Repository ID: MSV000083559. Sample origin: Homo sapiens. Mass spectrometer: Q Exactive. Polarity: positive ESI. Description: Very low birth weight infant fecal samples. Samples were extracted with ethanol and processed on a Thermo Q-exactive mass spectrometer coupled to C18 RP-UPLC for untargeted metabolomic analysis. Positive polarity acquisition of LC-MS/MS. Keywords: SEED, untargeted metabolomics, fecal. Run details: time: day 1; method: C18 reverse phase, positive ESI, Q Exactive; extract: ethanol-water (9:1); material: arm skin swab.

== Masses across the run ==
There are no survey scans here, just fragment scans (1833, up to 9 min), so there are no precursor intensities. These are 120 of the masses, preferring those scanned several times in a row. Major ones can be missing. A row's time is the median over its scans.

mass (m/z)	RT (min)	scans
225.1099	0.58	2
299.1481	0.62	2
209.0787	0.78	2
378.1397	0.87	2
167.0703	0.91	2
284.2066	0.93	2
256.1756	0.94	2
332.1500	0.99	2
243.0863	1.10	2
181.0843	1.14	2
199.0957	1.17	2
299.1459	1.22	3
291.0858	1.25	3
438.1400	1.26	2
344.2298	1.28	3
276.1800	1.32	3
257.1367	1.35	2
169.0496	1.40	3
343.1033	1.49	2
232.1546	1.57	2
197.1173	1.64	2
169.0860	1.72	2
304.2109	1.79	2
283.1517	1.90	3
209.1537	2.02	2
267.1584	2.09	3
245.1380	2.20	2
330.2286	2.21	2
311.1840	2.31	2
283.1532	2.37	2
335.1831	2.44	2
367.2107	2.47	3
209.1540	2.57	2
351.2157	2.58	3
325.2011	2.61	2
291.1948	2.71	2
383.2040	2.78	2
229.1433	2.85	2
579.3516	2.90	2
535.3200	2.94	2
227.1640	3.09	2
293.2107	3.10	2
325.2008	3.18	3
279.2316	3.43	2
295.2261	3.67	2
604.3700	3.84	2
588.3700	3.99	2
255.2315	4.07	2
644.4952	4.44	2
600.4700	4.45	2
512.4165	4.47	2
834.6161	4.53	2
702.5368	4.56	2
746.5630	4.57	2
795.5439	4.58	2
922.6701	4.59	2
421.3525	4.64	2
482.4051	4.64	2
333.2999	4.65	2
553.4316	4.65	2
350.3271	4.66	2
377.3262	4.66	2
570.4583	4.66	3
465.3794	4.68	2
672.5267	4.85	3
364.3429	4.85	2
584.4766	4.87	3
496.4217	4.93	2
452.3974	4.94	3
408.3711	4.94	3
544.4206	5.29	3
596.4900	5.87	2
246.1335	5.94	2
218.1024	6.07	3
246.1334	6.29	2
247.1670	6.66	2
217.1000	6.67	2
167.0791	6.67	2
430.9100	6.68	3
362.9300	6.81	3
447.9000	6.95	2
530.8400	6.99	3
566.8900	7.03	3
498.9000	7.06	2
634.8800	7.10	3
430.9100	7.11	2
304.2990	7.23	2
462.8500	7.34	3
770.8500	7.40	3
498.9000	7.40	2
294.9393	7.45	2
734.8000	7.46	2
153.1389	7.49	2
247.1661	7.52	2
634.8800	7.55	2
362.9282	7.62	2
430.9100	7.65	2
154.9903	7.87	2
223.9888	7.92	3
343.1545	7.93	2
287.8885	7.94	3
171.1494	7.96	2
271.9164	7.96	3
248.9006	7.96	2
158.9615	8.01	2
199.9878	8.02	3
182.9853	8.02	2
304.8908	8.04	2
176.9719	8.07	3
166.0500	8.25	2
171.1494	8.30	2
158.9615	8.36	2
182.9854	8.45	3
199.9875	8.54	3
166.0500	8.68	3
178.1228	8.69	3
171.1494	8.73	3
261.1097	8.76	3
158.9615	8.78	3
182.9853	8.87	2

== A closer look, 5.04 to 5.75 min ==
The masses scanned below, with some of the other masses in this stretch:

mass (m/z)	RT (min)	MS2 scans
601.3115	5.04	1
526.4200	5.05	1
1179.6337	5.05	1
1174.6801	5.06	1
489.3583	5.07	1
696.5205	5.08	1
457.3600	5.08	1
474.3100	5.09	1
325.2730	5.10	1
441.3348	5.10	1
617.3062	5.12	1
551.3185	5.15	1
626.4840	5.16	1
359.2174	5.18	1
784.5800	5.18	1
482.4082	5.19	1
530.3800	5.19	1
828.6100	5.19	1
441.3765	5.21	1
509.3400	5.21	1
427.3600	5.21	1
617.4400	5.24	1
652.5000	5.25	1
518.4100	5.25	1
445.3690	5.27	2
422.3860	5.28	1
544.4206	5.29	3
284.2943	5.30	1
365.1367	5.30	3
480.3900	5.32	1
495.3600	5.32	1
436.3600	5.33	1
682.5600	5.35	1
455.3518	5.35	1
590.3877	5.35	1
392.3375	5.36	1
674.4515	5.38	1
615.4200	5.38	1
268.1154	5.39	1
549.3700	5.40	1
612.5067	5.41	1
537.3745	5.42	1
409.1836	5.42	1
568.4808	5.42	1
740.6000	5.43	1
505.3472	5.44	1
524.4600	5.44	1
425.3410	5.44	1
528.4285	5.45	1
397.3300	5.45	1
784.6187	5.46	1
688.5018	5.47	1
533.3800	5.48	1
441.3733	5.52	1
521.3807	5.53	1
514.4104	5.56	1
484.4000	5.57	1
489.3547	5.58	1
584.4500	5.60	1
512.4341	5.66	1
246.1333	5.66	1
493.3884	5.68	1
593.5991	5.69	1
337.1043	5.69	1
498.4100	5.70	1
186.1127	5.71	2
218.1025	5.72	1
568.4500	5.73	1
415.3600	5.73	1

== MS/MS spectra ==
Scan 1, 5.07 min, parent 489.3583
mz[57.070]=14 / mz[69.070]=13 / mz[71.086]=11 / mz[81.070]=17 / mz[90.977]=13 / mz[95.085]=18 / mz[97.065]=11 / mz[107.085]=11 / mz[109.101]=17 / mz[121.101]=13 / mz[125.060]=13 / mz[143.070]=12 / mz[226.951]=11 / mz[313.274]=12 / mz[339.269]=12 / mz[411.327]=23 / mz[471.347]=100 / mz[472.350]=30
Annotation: Ion formula probably C30H49O5+.
Annotated peaks: 57.070 C4H9+; 69.070 C5H9+; 71.086 C5H11+; 81.070 C6H9+; 95.085 C7H11+; 97.065 C6H9O+; 107.085 C8H11+; 109.101 C8H13+; 121.101 C9H13+; 125.060 C7H9O2+; 143.070 C7H11O3+; 313.274 C19H37O3+; 339.269 C24H35O+; 411.327 C28H43O2+ (C2H6O3 lost); 471.347 C30H47O4+ (H2O lost)

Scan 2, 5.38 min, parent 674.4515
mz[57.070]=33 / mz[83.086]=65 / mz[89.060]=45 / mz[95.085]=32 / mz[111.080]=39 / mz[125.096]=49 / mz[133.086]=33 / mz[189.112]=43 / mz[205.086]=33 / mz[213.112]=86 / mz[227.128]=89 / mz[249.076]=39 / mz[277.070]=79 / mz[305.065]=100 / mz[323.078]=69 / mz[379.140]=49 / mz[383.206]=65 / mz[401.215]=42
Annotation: Low-mass fragments fit 95.085 C7H11+, 89.060 C4H9O2+, 83.086 C6H11+, 57.070 C4H9+. Often a marker: 89.060 (polyethylene glycol unit); isomers are possible.

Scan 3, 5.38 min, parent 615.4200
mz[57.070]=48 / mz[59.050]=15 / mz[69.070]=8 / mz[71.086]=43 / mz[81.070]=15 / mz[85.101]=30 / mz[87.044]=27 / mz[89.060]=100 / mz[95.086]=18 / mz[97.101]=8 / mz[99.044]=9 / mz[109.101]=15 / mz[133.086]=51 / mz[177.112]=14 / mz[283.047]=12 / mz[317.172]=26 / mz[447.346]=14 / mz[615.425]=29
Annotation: Ion formula probably C35H60NaO7+. A better scan would help confirm this.
Annotated peaks: 57.070 C4H9+; 59.050 C3H7O+; 69.070 C5H9+; 71.086 C5H11+; 81.070 C6H9+; 85.101 C6H13+; 87.044 C4H7O2+; 95.086 C7H11+; 97.101 C7H13+; 99.044 C5H7O2+; 109.101 C8H13+; 317.172 C17H26NaO4+; 615.425 precursor

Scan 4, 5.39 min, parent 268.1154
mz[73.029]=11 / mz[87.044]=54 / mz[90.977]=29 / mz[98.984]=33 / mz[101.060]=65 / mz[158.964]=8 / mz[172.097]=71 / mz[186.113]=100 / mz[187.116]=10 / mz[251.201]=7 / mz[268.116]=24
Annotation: C11H19NNaO5+; most likely C11H19NO5 as [M+Na]+. No structure assigned. Likely class: Carboxylic acids and derivatives. This ion alone may not settle the call.
Annotated peaks: 73.029 C3H5O2+; 87.044 C4H7O2+; 101.060 C5H9O2+; 172.097 C8H14NO3+ (C3H5NaO2 lost); 186.113 C9H16NO3+ (C2H3NaO2 lost); 268.116 precursor

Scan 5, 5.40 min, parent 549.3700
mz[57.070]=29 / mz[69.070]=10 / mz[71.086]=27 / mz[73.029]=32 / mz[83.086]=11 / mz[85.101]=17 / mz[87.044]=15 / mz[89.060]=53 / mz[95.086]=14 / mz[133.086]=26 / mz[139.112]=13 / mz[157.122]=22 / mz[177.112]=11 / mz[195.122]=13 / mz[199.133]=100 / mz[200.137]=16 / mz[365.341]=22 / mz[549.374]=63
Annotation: Low-mass fragments fit 95.086 C7H11+, 89.060 C4H9O2+, 87.044 C4H7O2+, 85.101 C6H13+, 83.086 C6H11+, 73.029 C3H5O2+, 71.086 C5H11+, 69.070 C5H9+, 57.070 C4H9+. Often a marker: 89.060 (polyethylene glycol unit); isomers are possible.

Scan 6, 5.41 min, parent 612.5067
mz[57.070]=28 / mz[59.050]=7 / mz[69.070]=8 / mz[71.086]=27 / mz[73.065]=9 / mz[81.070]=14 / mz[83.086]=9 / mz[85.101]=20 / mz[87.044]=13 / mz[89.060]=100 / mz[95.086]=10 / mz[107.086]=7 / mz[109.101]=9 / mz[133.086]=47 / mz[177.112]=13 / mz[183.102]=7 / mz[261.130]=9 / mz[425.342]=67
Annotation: C32H70NO9+; most likely C32H66O9 as [M+NH4]+. No structure assigned.
Annotated peaks: 57.070 C4H9+; 59.050 C3H7O+; 69.070 C5H9+; 71.086 C5H11+; 73.065 C4H9O+; 81.070 C6H9+; 83.086 C6H11+; 85.101 C6H13+; 87.044 C4H7O2+; 95.086 C7H11+; 107.086 C8H11+; 109.101 C8H13+; 183.102 C10H15O3+
Ranked candidates for C32H66O9 [M+NH4]+: CCCCCCCCCCCCCCCCOCCOCCOCCOCCOCCOCCOCCOCCO (0.47); not listed (0.53)

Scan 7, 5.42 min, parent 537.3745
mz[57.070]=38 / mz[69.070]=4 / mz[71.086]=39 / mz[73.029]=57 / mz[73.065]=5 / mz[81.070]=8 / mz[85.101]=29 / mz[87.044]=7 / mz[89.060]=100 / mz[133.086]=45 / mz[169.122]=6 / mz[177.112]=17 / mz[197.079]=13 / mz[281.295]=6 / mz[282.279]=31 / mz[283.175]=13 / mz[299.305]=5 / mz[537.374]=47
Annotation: Ion formula probably C29H54NaO7+.
Annotated peaks: 57.070 C4H9+; 69.070 C5H9+; 71.086 C5H11+; 73.029 C3H5O2+; 73.065 C4H9O+; 81.070 C6H9+; 85.101 C6H13+; 87.044 C4H7O2+; 169.122 C10H17O2+; 197.079 C8H14NaO4+; 283.175 C12H27O7+; 537.374 precursor

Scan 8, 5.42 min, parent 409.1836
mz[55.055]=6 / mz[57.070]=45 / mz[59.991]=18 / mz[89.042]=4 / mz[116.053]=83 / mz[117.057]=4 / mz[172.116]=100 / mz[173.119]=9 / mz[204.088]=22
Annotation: Low-mass fragments fit 57.070 C4H9+, 55.055 C4H7+.

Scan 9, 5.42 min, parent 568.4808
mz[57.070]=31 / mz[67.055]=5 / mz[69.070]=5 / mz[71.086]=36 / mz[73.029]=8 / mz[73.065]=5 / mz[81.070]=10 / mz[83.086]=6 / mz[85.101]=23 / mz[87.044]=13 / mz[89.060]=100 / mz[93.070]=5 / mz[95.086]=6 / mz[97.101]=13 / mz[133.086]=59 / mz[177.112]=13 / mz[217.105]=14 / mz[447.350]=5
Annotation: [M+NH4]+ of C30H62O8; a weak lead is CCCCCCCCCCCCCCCCOCCOCCOCCOCCOCCOCCOCCO or something close to it.
Annotated peaks: 57.070 C4H9+; 67.055 C5H7+; 69.070 C5H9+; 71.086 C5H11+; 73.029 C3H5O2+; 73.065 C4H9O+; 81.070 C6H9+; 83.086 C6H11+; 85.101 C6H13+; 87.044 C4H7O2+; 93.070 C7H9+; 95.086 C7H11+; 97.101 C7H13+

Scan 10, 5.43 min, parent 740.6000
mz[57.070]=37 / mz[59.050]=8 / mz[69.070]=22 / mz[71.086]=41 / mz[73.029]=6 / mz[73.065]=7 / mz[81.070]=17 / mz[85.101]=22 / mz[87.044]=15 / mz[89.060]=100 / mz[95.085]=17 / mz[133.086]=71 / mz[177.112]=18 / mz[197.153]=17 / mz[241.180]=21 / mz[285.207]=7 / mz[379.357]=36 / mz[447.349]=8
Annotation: Low-mass fragments fit 95.085 C7H11+, 89.060 C4H9O2+, 87.044 C4H7O2+, 85.101 C6H13+, 81.070 C6H9+, 73.029 C3H5O2+, 71.086 C5H11+, 69.070 C5H9+, 59.050 C3H7O+, 57.070 C4H9+. Often a marker: 89.060 (polyethylene glycol unit); isomers are possible.

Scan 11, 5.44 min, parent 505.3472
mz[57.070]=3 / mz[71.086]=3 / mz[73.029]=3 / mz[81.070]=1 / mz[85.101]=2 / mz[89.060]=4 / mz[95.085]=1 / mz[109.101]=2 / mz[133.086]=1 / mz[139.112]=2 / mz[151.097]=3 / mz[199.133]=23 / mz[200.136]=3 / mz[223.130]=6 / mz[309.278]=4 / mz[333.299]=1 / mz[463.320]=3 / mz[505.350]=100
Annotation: Low-mass fragments fit 109.101 C8H13+, 95.085 C7H11+, 89.060 C4H9O2+, 85.101 C6H13+, 81.070 C6H9+, 73.029 C3H5O2+, 71.086 C5H11+, 57.070 C4H9+. Often a marker: 89.060 (polyethylene glycol unit); isomers are possible. Tentative formulas, best first: C25H49N2O8+ 0.13.

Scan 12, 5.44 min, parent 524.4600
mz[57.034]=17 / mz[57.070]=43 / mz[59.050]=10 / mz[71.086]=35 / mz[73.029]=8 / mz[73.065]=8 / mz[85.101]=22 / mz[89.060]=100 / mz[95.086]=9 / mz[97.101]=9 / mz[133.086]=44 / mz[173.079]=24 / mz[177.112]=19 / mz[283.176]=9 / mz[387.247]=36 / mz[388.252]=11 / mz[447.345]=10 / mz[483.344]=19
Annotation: Low-mass fragments fit 97.101 C7H13+, 95.086 C7H11+, 89.060 C4H9O2+, 85.101 C6H13+, 73.029 C3H5O2+, 71.086 C5H11+, 59.050 C3H7O+, 57.070 C4H9+, 57.034 C3H5O+. Often a marker: 89.060 (polyethylene glycol unit); isomers are possible.

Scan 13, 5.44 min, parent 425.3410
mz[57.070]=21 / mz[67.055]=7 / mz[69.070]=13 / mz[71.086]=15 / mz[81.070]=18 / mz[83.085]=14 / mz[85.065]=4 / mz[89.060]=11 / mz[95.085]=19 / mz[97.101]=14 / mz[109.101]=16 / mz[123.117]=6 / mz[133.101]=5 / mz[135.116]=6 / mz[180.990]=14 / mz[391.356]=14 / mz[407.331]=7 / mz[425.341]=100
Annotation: Ion formula probably C29H45O2+.
Annotated peaks: 57.070 C4H9+; 67.055 C5H7+; 69.070 C5H9+; 71.086 C5H11+; 81.070 C6H9+; 83.085 C6H11+; 85.065 C5H9O+; 95.085 C7H11+; 97.101 C7H13+; 109.101 C8H13+; 123.117 C9H15+; 133.101 C10H13+; 135.116 C10H15+; 407.331 C29H43O+ (H2O lost); 425.341 precursor

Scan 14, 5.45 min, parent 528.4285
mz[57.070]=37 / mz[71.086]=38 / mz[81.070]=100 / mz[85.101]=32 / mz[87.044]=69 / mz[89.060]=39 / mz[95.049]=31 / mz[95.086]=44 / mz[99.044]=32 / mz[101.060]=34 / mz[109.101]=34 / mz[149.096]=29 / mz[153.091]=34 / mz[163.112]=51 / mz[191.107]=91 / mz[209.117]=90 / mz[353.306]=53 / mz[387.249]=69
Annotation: Ion formula probably C30H58NO6+.
Annotated peaks: 57.070 C4H9+; 71.086 C5H11+; 81.070 C6H9+; 85.101 C6H13+; 87.044 C4H7O2+; 95.049 C6H7O+; 95.086 C7H11+; 99.044 C5H7O2+; 101.060 C5H9O2+; 109.101 C8H13+; 149.096 C10H13O+; 153.091 C9H13O2+; 163.112 C11H15O+; 191.107 C12H15O2+; 209.117 C12H17O3+; 353.306 C22H41O3+

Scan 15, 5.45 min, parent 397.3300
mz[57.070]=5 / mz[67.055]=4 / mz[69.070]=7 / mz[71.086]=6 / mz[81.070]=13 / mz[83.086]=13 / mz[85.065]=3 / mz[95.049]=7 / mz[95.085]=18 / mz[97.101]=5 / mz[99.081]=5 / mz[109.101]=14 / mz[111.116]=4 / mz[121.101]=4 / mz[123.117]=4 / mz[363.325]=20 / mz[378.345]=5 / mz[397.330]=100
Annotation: Ion formula probably C24H45O4+.
Annotated peaks: 57.070 C4H9+; 67.055 C5H7+; 69.070 C5H9+; 71.086 C5H11+; 81.070 C6H9+; 83.086 C6H11+; 85.065 C5H9O+; 95.049 C6H7O+; 95.085 C7H11+; 97.101 C7H13+; 99.081 C6H11O+; 109.101 C8H13+; 111.116 C8H15+; 121.101 C9H13+; 123.117 C9H15+; 397.330 precursor

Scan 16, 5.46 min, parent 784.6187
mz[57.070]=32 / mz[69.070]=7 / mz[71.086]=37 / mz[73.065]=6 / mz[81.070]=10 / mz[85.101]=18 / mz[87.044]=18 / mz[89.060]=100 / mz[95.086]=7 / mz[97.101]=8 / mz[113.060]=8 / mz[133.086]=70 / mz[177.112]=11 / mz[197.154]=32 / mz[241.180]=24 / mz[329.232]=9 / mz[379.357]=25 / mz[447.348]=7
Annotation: Low-mass fragments fit 97.101 C7H13+, 95.086 C7H11+, 89.060 C4H9O2+, 87.044 C4H7O2+, 85.101 C6H13+, 81.070 C6H9+, 73.065 C4H9O+, 71.086 C5H11+, 69.070 C5H9+, 57.070 C4H9+. Often a marker: 89.060 (polyethylene glycol unit); isomers are possible.

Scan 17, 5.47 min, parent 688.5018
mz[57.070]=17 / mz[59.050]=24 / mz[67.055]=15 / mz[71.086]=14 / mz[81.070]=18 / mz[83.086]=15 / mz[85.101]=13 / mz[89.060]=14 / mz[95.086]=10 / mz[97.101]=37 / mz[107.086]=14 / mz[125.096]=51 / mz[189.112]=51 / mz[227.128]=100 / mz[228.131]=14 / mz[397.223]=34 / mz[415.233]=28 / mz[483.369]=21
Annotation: Ion formula probably C37H70NO10+.
Annotated peaks: 57.070 C4H9+; 59.050 C3H7O+; 67.055 C5H7+; 71.086 C5H11+; 81.070 C6H9+; 83.086 C6H11+; 85.101 C6H13+; 95.086 C7H11+; 97.101 C7H13+; 107.086 C8H11+; 189.112 C9H17O4+; 227.128 C12H19O4+; 415.233 C21H35O8+; 483.369 C28H51O6+

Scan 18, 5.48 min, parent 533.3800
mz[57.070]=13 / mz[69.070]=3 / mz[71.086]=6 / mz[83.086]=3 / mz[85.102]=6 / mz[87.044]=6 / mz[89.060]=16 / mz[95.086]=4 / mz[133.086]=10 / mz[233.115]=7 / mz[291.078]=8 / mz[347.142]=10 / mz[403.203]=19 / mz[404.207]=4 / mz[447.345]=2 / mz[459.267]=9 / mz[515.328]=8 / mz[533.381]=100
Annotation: C30H54NaO6+; most likely C30H54O6 as [M+Na]+. No structure assigned. A better scan would help confirm this.
Annotated peaks: 57.070 C4H9+; 69.070 C5H9+; 71.086 C5H11+; 83.086 C6H11+; 85.102 C6H13+; 87.044 C4H7O2+; 95.086 C7H11+; 233.115 C12H18NaO3+; 533.381 precursor

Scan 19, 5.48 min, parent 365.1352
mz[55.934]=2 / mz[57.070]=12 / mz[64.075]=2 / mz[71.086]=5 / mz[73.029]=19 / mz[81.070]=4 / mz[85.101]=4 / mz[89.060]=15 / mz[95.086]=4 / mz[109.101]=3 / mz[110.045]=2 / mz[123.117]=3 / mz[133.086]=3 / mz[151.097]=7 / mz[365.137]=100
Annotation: Tentatively Di(propylene glycol) dibenzoate, CC(COCC(C)OC(=O)c1ccccc1)OC(=O)c1ccccc1 (C20H22O5, [M+Na]+). This ion alone may not settle the call.
Annotated peaks: 57.070 C4H9+; 71.086 C5H11+; 73.029 C3H5O2+; 81.070 C6H9+; 85.101 C6H13+; 95.086 C7H11+; 109.101 C8H13+; 123.117 C9H15+; 151.097 C6H15O4+; 365.137 precursor

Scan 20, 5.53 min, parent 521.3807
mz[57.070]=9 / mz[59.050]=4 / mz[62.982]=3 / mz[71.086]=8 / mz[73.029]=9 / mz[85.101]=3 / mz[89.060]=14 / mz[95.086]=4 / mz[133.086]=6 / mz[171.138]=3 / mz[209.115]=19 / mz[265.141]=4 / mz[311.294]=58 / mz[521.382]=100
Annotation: Ion formula probably C29H54NaO6+.
Annotated peaks: 57.070 C4H9+; 59.050 C3H7O+; 71.086 C5H11+; 73.029 C3H5O2+; 85.101 C6H13+; 95.086 C7H11+; 171.138 C10H19O2+; 209.115 C10H18NaO3+; 265.141 C13H22NaO4+; 311.294 C20H39O2+; 521.382 precursor

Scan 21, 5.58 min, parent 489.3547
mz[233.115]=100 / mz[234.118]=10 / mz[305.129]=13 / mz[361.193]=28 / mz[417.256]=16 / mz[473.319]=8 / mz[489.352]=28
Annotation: C28H50NaO5+; most likely C28H50O5 as [M+Na]+. No structure assigned.
Annotated peaks: 233.115 C12H18NaO3+; 489.352 precursor

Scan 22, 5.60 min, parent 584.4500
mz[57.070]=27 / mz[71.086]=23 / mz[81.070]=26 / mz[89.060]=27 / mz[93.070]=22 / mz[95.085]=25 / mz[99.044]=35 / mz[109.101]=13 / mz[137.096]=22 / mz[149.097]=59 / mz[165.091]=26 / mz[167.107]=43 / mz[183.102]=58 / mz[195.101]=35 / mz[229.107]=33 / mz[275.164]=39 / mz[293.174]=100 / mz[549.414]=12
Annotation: Ion formula probably C33H62NO7+.
Annotated peaks: 57.070 C4H9+; 71.086 C5H11+; 81.070 C6H9+; 93.070 C7H9+; 95.085 C7H11+; 99.044 C5H7O2+; 109.101 C8H13+; 137.096 C9H13O+; 149.097 C10H13O+; 165.091 C10H13O2+; 167.107 C10H15O2+; 183.102 C10H15O3+; 195.101 C11H15O3+; 229.107 C11H17O5+; 275.164 C17H23O3+; 293.174 C17H25O4+; 549.414 C33H57O6+ (H2O + NH3 lost)

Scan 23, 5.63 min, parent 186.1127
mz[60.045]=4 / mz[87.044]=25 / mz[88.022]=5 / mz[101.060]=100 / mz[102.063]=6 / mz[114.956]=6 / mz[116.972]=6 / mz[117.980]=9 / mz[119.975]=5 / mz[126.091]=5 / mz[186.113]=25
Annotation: Ion formula probably C9H16NO3+.
Annotated peaks: 60.045 C2H6NO+; 87.044 C4H7O2+ (C5H9NO lost); 101.060 C5H9O2+ (C4H7NO lost); 126.091 C7H12NO+ (C2H4O2 lost); 186.113 precursor

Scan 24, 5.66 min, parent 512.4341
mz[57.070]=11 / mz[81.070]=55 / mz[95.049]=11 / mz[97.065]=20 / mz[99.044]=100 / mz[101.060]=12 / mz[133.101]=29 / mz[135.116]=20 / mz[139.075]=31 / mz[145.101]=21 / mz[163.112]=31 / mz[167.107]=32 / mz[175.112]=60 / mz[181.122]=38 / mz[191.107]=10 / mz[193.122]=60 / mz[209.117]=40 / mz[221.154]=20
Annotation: Ion formula probably C30H58NO5+. A better scan would help confirm this.
Annotated peaks: 57.070 C4H9+; 81.070 C6H9+; 95.049 C6H7O+; 97.065 C6H9O+; 99.044 C5H7O2+; 101.060 C5H9O2+; 133.101 C10H13+; 135.116 C10H15+; 139.075 C8H11O2+; 145.101 C11H13+; 163.112 C11H15O+; 167.107 C10H15O2+; 175.112 C12H15O+; 181.122 C11H17O2+; 191.107 C12H15O2+; 193.122 C12H17O2+; 209.117 C12H17O3+; 221.154 C14H21O2+

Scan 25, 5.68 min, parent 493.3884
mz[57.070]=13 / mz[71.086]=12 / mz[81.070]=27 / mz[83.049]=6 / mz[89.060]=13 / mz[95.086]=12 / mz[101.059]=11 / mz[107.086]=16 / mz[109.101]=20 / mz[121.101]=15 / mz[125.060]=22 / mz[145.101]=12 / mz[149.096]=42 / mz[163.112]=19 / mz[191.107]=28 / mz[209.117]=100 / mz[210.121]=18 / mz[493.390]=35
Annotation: Ion formula probably C30H53O5+. This ion alone may not settle the call.
Annotated peaks: 57.070 C4H9+; 71.086 C5H11+; 81.070 C6H9+; 83.049 C5H7O+; 95.086 C7H11+; 101.059 C5H9O2+; 107.086 C8H11+; 109.101 C8H13+; 121.101 C9H13+; 125.060 C7H9O2+; 145.101 C11H13+; 149.096 C10H13O+; 163.112 C11H15O+; 191.107 C12H15O2+; 209.117 C12H17O3+; 493.390 precursor

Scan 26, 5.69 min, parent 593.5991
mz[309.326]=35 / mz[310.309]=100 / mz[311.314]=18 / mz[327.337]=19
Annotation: [M+H]+ of C38H76N2O2; probably CCCCCCCCCCCCCCCCCC(=O)NCCNC(=O)CCCCCCCCCCCCCCCCC or a near isomer.
Annotated peaks: 309.326 C20H41N2+; 310.309 C20H40NO+; 327.337 C20H43N2O+

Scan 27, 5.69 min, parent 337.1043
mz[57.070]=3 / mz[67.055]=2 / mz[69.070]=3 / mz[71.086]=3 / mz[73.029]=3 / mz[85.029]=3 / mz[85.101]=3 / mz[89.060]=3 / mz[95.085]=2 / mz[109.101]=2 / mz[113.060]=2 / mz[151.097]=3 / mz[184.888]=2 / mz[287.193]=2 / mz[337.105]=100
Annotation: Ion formula probably C18H18NaO5+. A better scan would help confirm this.
Annotated peaks: 57.070 C4H9+; 67.055 C5H7+; 69.070 C5H9+; 71.086 C5H11+; 73.029 C3H5O2+; 85.029 C4H5O2+; 85.101 C6H13+; 95.085 C7H11+; 109.101 C8H13+; 113.060 C6H9O2+; 337.105 precursor

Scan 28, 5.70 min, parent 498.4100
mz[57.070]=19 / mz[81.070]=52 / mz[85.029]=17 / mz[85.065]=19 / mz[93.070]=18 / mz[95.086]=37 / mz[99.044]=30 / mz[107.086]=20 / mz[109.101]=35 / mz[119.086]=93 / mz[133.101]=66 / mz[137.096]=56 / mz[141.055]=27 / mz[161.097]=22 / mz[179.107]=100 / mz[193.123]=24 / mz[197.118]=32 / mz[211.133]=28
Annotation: Low-mass fragments fit 133.101 C10H13+, 119.086 C9H11+, 109.101 C8H13+, 107.086 C8H11+, 95.086 C7H11+, 93.070 C7H9+, 85.029 C4H5O2+, 81.070 C6H9+, 57.070 C4H9+.

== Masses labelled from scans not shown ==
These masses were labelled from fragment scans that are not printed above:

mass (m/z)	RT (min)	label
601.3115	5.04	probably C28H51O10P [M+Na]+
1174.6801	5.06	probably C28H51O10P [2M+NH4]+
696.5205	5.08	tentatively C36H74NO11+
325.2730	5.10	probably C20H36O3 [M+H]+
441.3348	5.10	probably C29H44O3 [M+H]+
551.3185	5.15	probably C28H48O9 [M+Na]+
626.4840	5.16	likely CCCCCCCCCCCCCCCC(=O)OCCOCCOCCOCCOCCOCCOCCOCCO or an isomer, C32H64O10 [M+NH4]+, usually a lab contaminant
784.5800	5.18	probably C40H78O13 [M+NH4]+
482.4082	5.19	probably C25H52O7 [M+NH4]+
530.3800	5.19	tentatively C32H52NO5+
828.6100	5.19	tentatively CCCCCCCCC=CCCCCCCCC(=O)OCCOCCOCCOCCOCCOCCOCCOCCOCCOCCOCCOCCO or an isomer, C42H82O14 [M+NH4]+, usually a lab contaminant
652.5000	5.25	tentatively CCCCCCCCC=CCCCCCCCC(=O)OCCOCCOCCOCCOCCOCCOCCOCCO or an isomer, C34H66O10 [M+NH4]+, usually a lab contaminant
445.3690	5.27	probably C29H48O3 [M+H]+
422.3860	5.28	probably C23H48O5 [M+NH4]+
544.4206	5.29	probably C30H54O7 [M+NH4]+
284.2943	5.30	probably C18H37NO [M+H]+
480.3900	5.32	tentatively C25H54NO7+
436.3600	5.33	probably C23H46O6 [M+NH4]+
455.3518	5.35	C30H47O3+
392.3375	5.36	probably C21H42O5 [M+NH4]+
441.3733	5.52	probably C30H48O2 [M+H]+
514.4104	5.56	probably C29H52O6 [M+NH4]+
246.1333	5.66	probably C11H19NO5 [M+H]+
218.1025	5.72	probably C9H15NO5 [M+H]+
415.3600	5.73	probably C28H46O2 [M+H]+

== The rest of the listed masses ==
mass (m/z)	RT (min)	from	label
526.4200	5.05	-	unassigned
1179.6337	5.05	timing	probably [2M+Na]+ of the molecule that gives 601.3115 (C28H51O10P)
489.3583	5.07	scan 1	tentatively C30H49O5+
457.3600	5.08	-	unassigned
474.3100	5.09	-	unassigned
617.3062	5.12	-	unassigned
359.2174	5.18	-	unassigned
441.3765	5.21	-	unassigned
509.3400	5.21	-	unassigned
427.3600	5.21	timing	probably [M+H-H2O]+ of the molecule that gives 445.3690 (C29H48O3)
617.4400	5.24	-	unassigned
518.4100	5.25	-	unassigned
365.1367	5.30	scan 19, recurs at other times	tentatively Di(propylene glycol) dibenzoate, C20H22O5 [M+Na]+, usually a lab contaminant (perhaps background, or a peak's tail)
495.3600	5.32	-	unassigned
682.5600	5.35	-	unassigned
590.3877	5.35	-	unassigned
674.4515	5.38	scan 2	unassigned
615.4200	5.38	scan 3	tentatively C35H60NaO7+
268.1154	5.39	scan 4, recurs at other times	probably C11H19NO5 [M+Na]+ (perhaps background, or a peak's tail)
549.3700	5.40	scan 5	unassigned
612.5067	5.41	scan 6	probably C32H66O9 [M+NH4]+
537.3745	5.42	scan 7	tentatively C29H54NaO7+
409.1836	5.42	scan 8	unassigned
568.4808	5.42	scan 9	tentatively CCCCCCCCCCCCCCCCOCCOCCOCCOCCOCCOCCOCCO or an isomer, C30H62O8 [M+NH4]+, usually a lab contaminant
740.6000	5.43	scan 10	unassigned
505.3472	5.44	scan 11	unassigned
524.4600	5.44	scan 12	unassigned
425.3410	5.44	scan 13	tentatively C29H45O2+
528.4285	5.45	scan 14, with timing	probably [M+NH4]+ of the molecule that gives 533.3800 (C30H54O6)
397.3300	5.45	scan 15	tentatively C24H45O4+
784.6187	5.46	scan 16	unassigned
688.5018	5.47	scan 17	tentatively C37H70NO10+
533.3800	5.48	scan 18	probably C30H54O6 [M+Na]+
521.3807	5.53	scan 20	tentatively C29H54NaO6+
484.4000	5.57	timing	probably [M+NH4]+ of the molecule that gives 489.3547 (C28H50O5)
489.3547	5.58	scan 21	probably C28H50O5 [M+Na]+
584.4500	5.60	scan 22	tentatively C33H62NO7+
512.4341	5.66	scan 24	tentatively C30H58NO5+
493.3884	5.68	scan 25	tentatively C30H53O5+
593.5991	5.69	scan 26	likely CCCCCCCCCCCCCCCCCC(=O)NCCNC(=O)CCCCCCCCCCCCCCCCC or an isomer, C38H76N2O2 [M+H]+, usually a lab contaminant
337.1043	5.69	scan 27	tentatively C18H18NaO5+
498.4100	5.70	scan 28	unassigned
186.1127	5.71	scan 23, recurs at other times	tentatively C9H16NO3+ (perhaps background, or a peak's tail)
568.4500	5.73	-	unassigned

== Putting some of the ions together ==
- At 5.04 min, 2 masses probably come from one molecule, C28H51O10P: 601.3115 [M+Na]+ and 1179.6337 [2M+Na]+.
- At 5.27 min, 2 masses probably come from one molecule, C29H48O3: 445.3690 [M+H]+ and 427.3600 [M+H-H2O]+.
- At 5.48 min, 2 masses probably come from one molecule, C30H54O6: 533.3800 [M+Na]+ and 528.4285 [M+NH4]+.
- At 5.58 min, 2 masses probably come from one molecule, C28H50O5: 489.3547 [M+Na]+ and 484.4000 [M+NH4]+.